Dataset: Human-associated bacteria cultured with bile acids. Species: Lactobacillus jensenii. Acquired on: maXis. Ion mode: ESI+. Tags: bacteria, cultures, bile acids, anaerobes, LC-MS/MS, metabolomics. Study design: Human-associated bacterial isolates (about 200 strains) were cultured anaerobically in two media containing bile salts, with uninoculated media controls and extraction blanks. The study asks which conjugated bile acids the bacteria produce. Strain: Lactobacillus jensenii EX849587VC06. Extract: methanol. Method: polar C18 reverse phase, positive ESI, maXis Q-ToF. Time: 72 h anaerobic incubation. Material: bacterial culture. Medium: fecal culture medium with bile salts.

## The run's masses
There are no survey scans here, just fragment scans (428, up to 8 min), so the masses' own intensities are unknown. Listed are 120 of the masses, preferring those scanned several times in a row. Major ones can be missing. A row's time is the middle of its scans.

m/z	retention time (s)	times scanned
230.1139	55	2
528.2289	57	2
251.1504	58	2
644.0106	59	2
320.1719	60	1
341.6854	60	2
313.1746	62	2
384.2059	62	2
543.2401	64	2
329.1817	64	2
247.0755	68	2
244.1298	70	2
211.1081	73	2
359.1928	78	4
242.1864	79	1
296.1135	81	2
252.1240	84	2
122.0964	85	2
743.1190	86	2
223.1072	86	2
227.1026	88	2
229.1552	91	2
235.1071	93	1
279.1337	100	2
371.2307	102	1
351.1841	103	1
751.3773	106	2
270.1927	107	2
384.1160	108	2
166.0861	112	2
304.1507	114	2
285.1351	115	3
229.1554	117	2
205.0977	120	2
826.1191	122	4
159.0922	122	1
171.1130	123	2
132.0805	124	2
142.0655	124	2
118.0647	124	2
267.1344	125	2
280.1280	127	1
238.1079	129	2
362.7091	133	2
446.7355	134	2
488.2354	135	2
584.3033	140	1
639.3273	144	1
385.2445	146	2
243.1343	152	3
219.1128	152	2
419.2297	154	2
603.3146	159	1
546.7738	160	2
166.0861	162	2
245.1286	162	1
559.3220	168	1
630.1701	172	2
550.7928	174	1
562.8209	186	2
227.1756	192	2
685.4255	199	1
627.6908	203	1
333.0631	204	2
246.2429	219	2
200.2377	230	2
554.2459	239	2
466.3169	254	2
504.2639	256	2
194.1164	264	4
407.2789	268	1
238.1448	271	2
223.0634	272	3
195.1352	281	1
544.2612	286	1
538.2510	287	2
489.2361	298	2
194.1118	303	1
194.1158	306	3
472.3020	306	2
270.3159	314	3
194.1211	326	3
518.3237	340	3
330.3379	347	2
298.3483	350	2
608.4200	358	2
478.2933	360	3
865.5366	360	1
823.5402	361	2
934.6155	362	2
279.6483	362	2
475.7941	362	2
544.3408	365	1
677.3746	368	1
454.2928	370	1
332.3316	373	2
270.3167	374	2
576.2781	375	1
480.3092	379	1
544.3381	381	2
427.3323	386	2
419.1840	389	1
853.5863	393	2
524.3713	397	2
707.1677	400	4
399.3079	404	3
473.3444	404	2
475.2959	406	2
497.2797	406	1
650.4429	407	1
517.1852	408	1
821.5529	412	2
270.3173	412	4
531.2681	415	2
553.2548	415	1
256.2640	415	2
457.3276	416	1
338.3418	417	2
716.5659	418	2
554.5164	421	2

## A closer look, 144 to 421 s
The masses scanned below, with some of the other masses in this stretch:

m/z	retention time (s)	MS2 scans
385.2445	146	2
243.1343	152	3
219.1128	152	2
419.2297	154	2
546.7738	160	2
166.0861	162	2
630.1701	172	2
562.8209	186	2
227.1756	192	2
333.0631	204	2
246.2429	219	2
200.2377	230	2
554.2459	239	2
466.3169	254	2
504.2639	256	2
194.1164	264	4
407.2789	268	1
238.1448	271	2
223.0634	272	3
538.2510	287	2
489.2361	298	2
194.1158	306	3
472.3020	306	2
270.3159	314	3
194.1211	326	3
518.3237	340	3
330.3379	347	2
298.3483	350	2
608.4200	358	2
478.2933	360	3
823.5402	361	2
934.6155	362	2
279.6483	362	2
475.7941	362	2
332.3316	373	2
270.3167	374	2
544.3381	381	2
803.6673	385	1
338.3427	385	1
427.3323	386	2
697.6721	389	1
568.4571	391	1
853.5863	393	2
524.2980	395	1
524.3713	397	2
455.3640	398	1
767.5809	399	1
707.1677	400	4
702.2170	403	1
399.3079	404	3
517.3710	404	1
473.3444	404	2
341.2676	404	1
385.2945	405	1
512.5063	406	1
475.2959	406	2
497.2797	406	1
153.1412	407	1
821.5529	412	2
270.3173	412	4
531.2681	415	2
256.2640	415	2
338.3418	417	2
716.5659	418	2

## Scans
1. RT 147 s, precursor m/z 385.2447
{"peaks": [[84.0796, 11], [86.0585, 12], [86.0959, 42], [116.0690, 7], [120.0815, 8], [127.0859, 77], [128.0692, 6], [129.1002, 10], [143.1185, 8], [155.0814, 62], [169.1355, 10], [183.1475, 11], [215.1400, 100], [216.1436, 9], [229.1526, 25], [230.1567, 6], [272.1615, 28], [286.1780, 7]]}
C18H33N4O5+; most likely C18H32N4O5 as [M+H]+. No structure assigned. Confidence 0.98. Class: Polypeptides.
Fragment ions:
  86.0959: C5H12N+
  120.0815: C8H10N+
  127.0859: C6H11N2O+
  143.1185: C7H15N2O+
  155.0814: C7H11N2O2+
  215.1400: C10H19N2O3+
Chance of each structure for C18H32N4O5 [M+H]+:
  0.09 CC(C)CC(N)C(=O)NCC(=O)N1CCCC1C(=O)NC(C(=O)O)C(C)C (in silico)
  0.06 CCC(C)C(N)C(=O)NCC(=O)N1CCCC1C(=O)NC(C(=O)O)C(C)C (in silico)
  0.85 other

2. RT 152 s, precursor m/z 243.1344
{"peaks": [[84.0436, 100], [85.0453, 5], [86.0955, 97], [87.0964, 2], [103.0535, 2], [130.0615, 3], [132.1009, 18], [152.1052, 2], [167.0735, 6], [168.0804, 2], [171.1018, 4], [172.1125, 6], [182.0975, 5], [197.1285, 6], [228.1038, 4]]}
The ion is C11H19N2O4+. Confidence 1.00.
Fragment ions:
  84.0436: C4H6NO+
  86.0955: C5H12N+
  132.1009: C6H14NO2+
  197.1285: C10H17N2O2+ loss of CH2O2

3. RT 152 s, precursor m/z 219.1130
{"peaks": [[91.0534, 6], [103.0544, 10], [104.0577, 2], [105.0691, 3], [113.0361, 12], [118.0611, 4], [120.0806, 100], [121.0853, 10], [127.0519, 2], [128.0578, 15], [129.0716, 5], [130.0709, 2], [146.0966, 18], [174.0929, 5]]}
C12H15N2O2+; most likely C12H14N2O2 as [M+H]+. No structure assigned. Confidence 0.97.
Fragment ions:
  91.0534: C7H7+
  103.0544: C8H7+
  120.0806: C8H10N+ loss of C4H5NO2
  146.0966: C10H12N+ loss of C2H3NO2
Chance of each structure for C12H14N2O2 [M+H]+:
  0.45 Cyclo(L-Phe-Ala), CC1NC(=O)C(Cc2ccccc2)NC1=O
  0.55 other

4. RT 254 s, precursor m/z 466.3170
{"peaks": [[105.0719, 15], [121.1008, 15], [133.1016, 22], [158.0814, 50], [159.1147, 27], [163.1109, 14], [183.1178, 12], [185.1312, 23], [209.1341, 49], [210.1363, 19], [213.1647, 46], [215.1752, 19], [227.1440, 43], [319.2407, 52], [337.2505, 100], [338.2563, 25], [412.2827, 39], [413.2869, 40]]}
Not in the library, but it fragments like Ala-CA (CC(NC(=O)CCC(C)C1CCC2C3C(O)CC4CC(O)CCC4(C)C3CC(O)C12C)C(=O)O) offset by -14.0157 = -CH2. (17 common, 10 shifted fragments) Likely C26H43NO6, observed as [M+H]+. Treat the relationship as a lead only.
Fragment ions:
  133.1016: C10H13+
  158.0814: C7H12NO3+
  185.1312: C14H17+
  213.1647: C16H21+
  227.1440: C16H19O+
  319.2407: C24H31+
  337.2505: C24H33O+
  412.2827: C26H38NO3+ loss of 3 H2O
  413.2869: C23H41O6+ loss of C3H3N

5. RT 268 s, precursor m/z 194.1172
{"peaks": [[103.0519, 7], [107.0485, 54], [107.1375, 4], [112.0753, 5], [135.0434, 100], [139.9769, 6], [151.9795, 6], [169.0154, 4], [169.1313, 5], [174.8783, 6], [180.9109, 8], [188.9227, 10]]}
The ion is C11H16NO2+. Confidence 0.95.
Fragment ions:
  107.0485: C7H7O+ loss of C4H9NO
  112.0753: C6H10NO+ loss of C5H6O
  135.0434: C8H7O2+ loss of C3H9N

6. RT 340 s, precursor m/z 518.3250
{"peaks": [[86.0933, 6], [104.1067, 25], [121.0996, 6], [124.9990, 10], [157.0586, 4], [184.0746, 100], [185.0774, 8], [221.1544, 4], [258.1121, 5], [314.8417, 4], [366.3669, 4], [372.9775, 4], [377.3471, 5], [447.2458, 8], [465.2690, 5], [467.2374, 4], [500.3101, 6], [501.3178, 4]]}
[M+H]+ of LPC 18:3, C26H48NO7P (rule-based lipid annotation). The chain is known only by its carbons and double bonds.
Fragment ions:
  104.1067: C5H14NO+
  124.9990: C2H6O4P+
  258.1121: C15H16NO3+
  500.3101: C26H47NO6P+ loss of H2O

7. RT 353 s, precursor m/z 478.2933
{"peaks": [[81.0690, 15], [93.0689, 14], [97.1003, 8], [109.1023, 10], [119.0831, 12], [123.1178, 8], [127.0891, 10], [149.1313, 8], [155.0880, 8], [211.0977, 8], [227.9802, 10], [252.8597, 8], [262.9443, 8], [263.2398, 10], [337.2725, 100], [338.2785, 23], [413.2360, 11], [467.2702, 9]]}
The ion is C23H45NO7P+. Confidence 0.98.
Fragment ions:
  81.0690: C6H9+
  93.0689: C7H9+
  97.1003: C7H13+
  337.2725: C21H37O3+

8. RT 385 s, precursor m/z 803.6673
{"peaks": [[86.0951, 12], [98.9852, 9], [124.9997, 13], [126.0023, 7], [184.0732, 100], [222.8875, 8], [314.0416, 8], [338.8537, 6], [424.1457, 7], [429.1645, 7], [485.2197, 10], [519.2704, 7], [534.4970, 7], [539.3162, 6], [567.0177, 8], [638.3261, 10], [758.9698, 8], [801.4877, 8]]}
Ion formula probably C45H92N2O7P+.
Fragment ions:
  124.9997: C2H6O4P+
  184.0732: C5H15NO4P+

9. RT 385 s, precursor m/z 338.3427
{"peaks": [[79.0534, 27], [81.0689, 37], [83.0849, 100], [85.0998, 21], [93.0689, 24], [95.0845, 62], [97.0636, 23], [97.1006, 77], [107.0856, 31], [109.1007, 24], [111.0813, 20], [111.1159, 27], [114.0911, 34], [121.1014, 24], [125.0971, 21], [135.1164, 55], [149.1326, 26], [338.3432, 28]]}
C22H44NO+; most likely C22H43NO as [M+H]+. No structure assigned. Confidence 0.97.
Fragment ions:
  79.0534: C6H7+
  81.0689: C6H9+
  83.0849: C6H11+
  93.0689: C7H9+
  95.0845: C7H11+
  97.1006: C7H13+
  107.0856: C8H11+
  109.1007: C8H13+
  111.1159: C8H15+
  114.0911: C6H12NO+
  121.1014: C9H13+
  135.1164: C10H15+
  149.1326: C11H17+
  338.3432: C22H44NO+ (precursor)

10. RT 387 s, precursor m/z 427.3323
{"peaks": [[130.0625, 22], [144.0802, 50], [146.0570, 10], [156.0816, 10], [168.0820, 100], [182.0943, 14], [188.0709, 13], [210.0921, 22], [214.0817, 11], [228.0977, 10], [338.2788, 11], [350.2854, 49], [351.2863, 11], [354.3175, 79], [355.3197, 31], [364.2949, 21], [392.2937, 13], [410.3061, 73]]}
Ion formula probably C27H43N2O2+. A better scan would help confirm this.

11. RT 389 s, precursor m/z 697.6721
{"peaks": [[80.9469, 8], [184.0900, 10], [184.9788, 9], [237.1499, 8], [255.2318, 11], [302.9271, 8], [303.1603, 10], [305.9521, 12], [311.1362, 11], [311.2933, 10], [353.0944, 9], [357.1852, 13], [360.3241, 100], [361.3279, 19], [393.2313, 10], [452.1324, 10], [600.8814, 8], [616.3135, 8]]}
Candidate ion formulas, none certain: C44H89O5+, score 0.69. Top candidate: [M+H]+ of C44H88O5. If C44H89O5+: fragments: 311.2933 C20H39O2+, 255.2318 C16H31O2+. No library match.

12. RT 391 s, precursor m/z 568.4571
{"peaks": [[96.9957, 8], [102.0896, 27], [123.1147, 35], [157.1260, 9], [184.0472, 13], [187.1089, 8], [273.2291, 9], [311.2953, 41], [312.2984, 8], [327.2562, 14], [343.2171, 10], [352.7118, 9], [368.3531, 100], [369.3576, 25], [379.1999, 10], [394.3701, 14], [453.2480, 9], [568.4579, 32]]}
Ion formula probably C33H62NO6+. Confidence 0.52.
Fragment ions:
  311.2953: C20H39O2+
  368.3531: C23H46NO2+
  568.4579: C33H62NO6+ (precursor)

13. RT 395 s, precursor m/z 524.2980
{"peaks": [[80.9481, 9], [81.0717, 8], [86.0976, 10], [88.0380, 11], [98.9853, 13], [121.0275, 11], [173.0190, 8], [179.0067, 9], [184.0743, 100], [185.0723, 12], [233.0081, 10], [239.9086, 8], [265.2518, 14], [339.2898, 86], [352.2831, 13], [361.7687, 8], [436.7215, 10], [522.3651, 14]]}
Ion formula probably C24H47NO9P+.

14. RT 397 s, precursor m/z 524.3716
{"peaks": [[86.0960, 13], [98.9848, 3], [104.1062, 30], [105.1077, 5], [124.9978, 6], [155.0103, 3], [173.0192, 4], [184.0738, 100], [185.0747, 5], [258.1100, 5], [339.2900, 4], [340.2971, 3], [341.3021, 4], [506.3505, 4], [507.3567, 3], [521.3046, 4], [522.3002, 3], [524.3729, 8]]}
Level 3: LPC 18:0 | C26H54NO7P | [M+H]+. Branching and the place of the chain on the backbone are not determined.
Fragment ions:
  86.0960: C5H12N+
  104.1062: C5H14NO+
  184.0738: C5H15NO4P+
  258.1100: C8H21NO6P+
  339.2900: C21H39O3+
  524.3729: C26H55NO7P+ (precursor)

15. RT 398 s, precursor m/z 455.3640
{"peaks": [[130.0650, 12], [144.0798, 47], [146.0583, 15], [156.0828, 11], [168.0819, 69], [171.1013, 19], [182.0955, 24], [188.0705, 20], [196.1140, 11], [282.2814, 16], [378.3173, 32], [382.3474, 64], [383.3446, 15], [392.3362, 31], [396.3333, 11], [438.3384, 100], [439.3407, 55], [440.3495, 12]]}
Ion formula probably C29H47N2O2+. A better scan would help confirm this. Confidence 0.78.
Fragment ions:
  130.0650: C9H8N+
  144.0798: C10H10N+
  182.0955: C13H12N+
  188.0705: C11H10NO2+
  378.3173: C27H40N+ loss of C2H7NO2
  382.3474: C27H44N+ loss of C2H3NO2
  438.3384: C29H44NO2+ loss of NH3

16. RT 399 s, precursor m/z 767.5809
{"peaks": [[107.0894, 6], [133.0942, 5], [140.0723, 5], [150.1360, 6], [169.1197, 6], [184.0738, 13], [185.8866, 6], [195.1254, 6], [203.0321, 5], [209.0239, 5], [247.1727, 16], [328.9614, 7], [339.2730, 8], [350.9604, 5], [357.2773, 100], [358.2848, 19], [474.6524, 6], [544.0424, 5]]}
C48H79O7+; most likely C48H78O7 as [M+H]+. No structure assigned. Confidence 0.76. Class: Steroids and steroid derivatives.
Fragment ions:
  357.2773: C24H37O2+
  358.2848: C24H38O2+•
Chance of each structure for C48H78O7 [M+H]+:
  0.15 CC(CCC(=O)OC1CCC2(C)C(C1)CC(O)C1C2CCC2(C)C(C(C)CCC(=O)O)CCC12)C1CCC2C3C(O)CC4CC(O)CCC4(C)C3CCC12C
  0.85 other

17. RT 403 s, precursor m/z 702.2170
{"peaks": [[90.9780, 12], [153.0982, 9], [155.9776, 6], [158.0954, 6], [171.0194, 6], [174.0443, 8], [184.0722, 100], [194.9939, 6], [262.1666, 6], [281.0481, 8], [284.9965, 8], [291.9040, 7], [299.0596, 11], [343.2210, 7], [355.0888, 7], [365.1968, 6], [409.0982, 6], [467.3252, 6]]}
Reads as siloxane background ion. A better scan would help confirm this. Confidence 0.91.

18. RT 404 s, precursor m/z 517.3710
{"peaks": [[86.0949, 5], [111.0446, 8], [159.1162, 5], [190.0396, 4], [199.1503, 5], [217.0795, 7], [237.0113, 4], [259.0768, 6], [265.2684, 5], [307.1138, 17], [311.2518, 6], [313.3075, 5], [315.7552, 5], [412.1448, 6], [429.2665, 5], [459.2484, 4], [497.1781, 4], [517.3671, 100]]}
Low-mass fragments fit 159.1162 C12H15+, 111.0446 C6H7O2+. Formula: undetermined. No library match.

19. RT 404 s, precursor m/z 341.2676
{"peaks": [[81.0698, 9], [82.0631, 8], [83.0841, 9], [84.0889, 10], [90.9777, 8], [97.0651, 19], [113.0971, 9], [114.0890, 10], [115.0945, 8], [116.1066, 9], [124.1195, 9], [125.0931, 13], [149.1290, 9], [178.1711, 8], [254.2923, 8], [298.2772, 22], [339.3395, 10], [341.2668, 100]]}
Ion formula probably C20H37O4+. A better scan would help confirm this.

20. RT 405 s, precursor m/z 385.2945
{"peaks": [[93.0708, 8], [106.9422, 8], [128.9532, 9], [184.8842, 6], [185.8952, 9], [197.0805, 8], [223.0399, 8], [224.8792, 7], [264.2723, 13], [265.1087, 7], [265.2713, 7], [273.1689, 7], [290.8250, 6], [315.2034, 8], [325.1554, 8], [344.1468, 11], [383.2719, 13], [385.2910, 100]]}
Reads as siloxane background ion. A better scan would help confirm this. Confidence 0.77.

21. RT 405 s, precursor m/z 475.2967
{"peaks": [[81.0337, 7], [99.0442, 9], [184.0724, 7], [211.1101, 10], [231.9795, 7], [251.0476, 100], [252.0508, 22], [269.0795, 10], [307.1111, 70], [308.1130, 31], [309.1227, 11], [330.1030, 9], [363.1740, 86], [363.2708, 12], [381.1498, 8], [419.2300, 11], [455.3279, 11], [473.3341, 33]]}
Ion formula probably C28H44O4P+.

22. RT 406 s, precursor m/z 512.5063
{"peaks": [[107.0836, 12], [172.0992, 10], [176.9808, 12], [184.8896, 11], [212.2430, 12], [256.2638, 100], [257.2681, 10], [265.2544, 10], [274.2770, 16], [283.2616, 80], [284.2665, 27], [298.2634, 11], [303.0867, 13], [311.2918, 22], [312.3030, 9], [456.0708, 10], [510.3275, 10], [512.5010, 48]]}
The ion is C32H66NO3+. A better scan would help confirm this. Confidence 0.91.
Fragment ions:
  256.2638: C16H34NO+
  283.2616: C18H35O2+
  512.5010: C32H66NO3+ (precursor)

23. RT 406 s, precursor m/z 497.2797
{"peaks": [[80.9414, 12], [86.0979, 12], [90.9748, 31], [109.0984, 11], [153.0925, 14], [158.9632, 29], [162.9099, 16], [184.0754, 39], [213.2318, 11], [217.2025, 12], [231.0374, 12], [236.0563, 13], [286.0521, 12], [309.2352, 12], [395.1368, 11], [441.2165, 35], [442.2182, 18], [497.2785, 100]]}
Precursor loses C4H8 to 441.2165. Formula: undetermined. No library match.

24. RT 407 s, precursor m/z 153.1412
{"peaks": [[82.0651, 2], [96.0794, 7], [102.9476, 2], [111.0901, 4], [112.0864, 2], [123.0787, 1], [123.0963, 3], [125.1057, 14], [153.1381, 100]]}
Formula: undetermined. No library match.

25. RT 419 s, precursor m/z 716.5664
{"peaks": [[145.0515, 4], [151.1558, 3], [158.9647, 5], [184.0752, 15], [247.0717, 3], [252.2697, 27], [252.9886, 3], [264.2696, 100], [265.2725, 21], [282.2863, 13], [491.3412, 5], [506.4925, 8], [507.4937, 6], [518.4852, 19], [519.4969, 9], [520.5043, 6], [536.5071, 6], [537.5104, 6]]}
[M+H]+ of HexCer 34:1;O3, C40H77NO9. Confidence 0.90.
Fragment ions:
  184.0752: C12H10NO+
  252.2697: C17H34N+
  264.2696: C18H34N+
  506.4925: C33H64NO2+
  507.4937: C37H63+
  518.4852: C38H62+•

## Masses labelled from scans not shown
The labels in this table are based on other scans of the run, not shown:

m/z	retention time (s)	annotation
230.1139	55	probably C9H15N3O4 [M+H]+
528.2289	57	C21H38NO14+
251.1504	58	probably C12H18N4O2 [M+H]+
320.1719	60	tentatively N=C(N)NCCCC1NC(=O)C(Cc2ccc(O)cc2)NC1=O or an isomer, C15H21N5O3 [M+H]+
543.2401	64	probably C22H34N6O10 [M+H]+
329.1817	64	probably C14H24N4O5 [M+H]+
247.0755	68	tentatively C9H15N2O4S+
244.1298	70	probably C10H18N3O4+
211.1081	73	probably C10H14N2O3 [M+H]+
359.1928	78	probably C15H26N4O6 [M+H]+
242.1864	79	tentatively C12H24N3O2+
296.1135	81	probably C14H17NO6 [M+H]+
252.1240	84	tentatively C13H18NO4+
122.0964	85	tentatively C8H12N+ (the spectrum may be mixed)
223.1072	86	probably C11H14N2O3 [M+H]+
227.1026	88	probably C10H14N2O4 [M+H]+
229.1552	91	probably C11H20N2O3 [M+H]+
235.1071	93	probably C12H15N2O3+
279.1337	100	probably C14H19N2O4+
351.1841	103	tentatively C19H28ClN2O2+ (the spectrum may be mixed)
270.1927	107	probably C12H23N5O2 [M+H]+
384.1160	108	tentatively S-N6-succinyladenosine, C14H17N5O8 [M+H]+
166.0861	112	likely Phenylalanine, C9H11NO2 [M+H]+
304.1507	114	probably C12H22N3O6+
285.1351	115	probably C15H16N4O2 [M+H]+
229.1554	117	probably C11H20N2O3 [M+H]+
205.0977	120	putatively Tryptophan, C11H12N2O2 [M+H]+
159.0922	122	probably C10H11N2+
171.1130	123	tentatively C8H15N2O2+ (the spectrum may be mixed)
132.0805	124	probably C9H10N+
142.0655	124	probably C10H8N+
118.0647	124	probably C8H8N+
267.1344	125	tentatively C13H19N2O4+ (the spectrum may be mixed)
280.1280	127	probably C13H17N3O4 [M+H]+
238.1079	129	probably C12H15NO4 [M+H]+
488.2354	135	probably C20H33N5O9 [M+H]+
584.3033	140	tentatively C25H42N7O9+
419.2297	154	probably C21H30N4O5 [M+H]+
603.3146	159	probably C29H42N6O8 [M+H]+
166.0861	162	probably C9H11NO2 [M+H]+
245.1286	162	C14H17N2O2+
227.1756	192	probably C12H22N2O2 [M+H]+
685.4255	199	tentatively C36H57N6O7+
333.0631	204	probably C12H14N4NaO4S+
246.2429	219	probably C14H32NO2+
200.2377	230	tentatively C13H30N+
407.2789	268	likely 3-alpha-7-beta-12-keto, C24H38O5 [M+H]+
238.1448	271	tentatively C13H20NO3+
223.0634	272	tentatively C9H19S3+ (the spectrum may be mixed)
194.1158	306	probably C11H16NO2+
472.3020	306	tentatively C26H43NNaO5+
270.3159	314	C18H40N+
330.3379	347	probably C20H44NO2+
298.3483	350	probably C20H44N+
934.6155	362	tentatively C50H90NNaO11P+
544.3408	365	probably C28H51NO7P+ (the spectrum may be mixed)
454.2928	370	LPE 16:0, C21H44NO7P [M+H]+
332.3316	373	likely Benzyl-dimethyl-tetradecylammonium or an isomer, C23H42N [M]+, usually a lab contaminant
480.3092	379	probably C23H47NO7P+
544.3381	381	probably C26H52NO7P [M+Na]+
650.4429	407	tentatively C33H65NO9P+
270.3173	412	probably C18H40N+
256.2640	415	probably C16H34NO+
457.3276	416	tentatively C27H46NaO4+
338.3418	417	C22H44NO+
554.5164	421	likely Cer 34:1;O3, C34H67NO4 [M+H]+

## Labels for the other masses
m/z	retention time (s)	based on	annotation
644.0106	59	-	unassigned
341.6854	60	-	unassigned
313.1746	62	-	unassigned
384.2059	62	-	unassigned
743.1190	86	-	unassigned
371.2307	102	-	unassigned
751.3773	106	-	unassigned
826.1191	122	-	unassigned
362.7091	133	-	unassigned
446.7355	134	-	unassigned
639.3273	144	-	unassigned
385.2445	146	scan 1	probably C18H32N4O5 [M+H]+
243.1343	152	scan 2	C11H19N2O4+
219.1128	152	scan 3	probably C12H14N2O2 [M+H]+
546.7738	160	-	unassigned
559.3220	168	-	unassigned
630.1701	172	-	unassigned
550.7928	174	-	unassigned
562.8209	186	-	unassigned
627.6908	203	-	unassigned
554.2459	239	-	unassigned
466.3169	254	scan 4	probably C26H43NO6 [M+H]+
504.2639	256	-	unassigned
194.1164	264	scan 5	C11H16NO2+
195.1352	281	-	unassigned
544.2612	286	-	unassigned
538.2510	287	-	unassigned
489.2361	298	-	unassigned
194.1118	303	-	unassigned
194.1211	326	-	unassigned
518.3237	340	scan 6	LPC 18:3, C26H48NO7P [M+H]+
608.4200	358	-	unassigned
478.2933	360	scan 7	C23H45NO7P+
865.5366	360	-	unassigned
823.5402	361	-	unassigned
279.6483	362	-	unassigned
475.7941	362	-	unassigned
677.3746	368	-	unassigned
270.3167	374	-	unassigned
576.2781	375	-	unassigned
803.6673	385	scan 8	tentatively C45H92N2O7P+
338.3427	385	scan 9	probably C22H43NO [M+H]+
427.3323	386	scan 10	tentatively C27H43N2O2+
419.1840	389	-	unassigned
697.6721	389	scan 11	unassigned
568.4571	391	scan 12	tentatively C33H62NO6+
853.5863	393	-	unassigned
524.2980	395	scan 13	tentatively C24H47NO9P+
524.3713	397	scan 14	LPC 18:0, C26H54NO7P [M+H]+
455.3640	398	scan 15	tentatively C29H47N2O2+
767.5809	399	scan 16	probably C48H78O7 [M+H]+
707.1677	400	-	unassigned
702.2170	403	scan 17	probably a siloxane background ion
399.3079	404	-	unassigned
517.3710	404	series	probably a PEG-type polymer or detergent, in a series with steps of C2H4O
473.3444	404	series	probably a PEG-type polymer or detergent, in a series with steps of C2H4O
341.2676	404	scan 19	tentatively C20H37O4+, in a PEG-type series, so probably a contaminant
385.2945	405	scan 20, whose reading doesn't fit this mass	probably a PEG-type polymer or detergent, in a series with steps of C2H4O
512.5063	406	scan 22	probably C32H66NO3+
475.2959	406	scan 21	tentatively C28H44O4P+
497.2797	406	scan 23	unassigned
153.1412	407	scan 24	unassigned
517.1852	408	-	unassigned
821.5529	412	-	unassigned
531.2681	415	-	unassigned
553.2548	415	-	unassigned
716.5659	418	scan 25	HexCer 34:1;O3, C40H77NO9 [M+H]+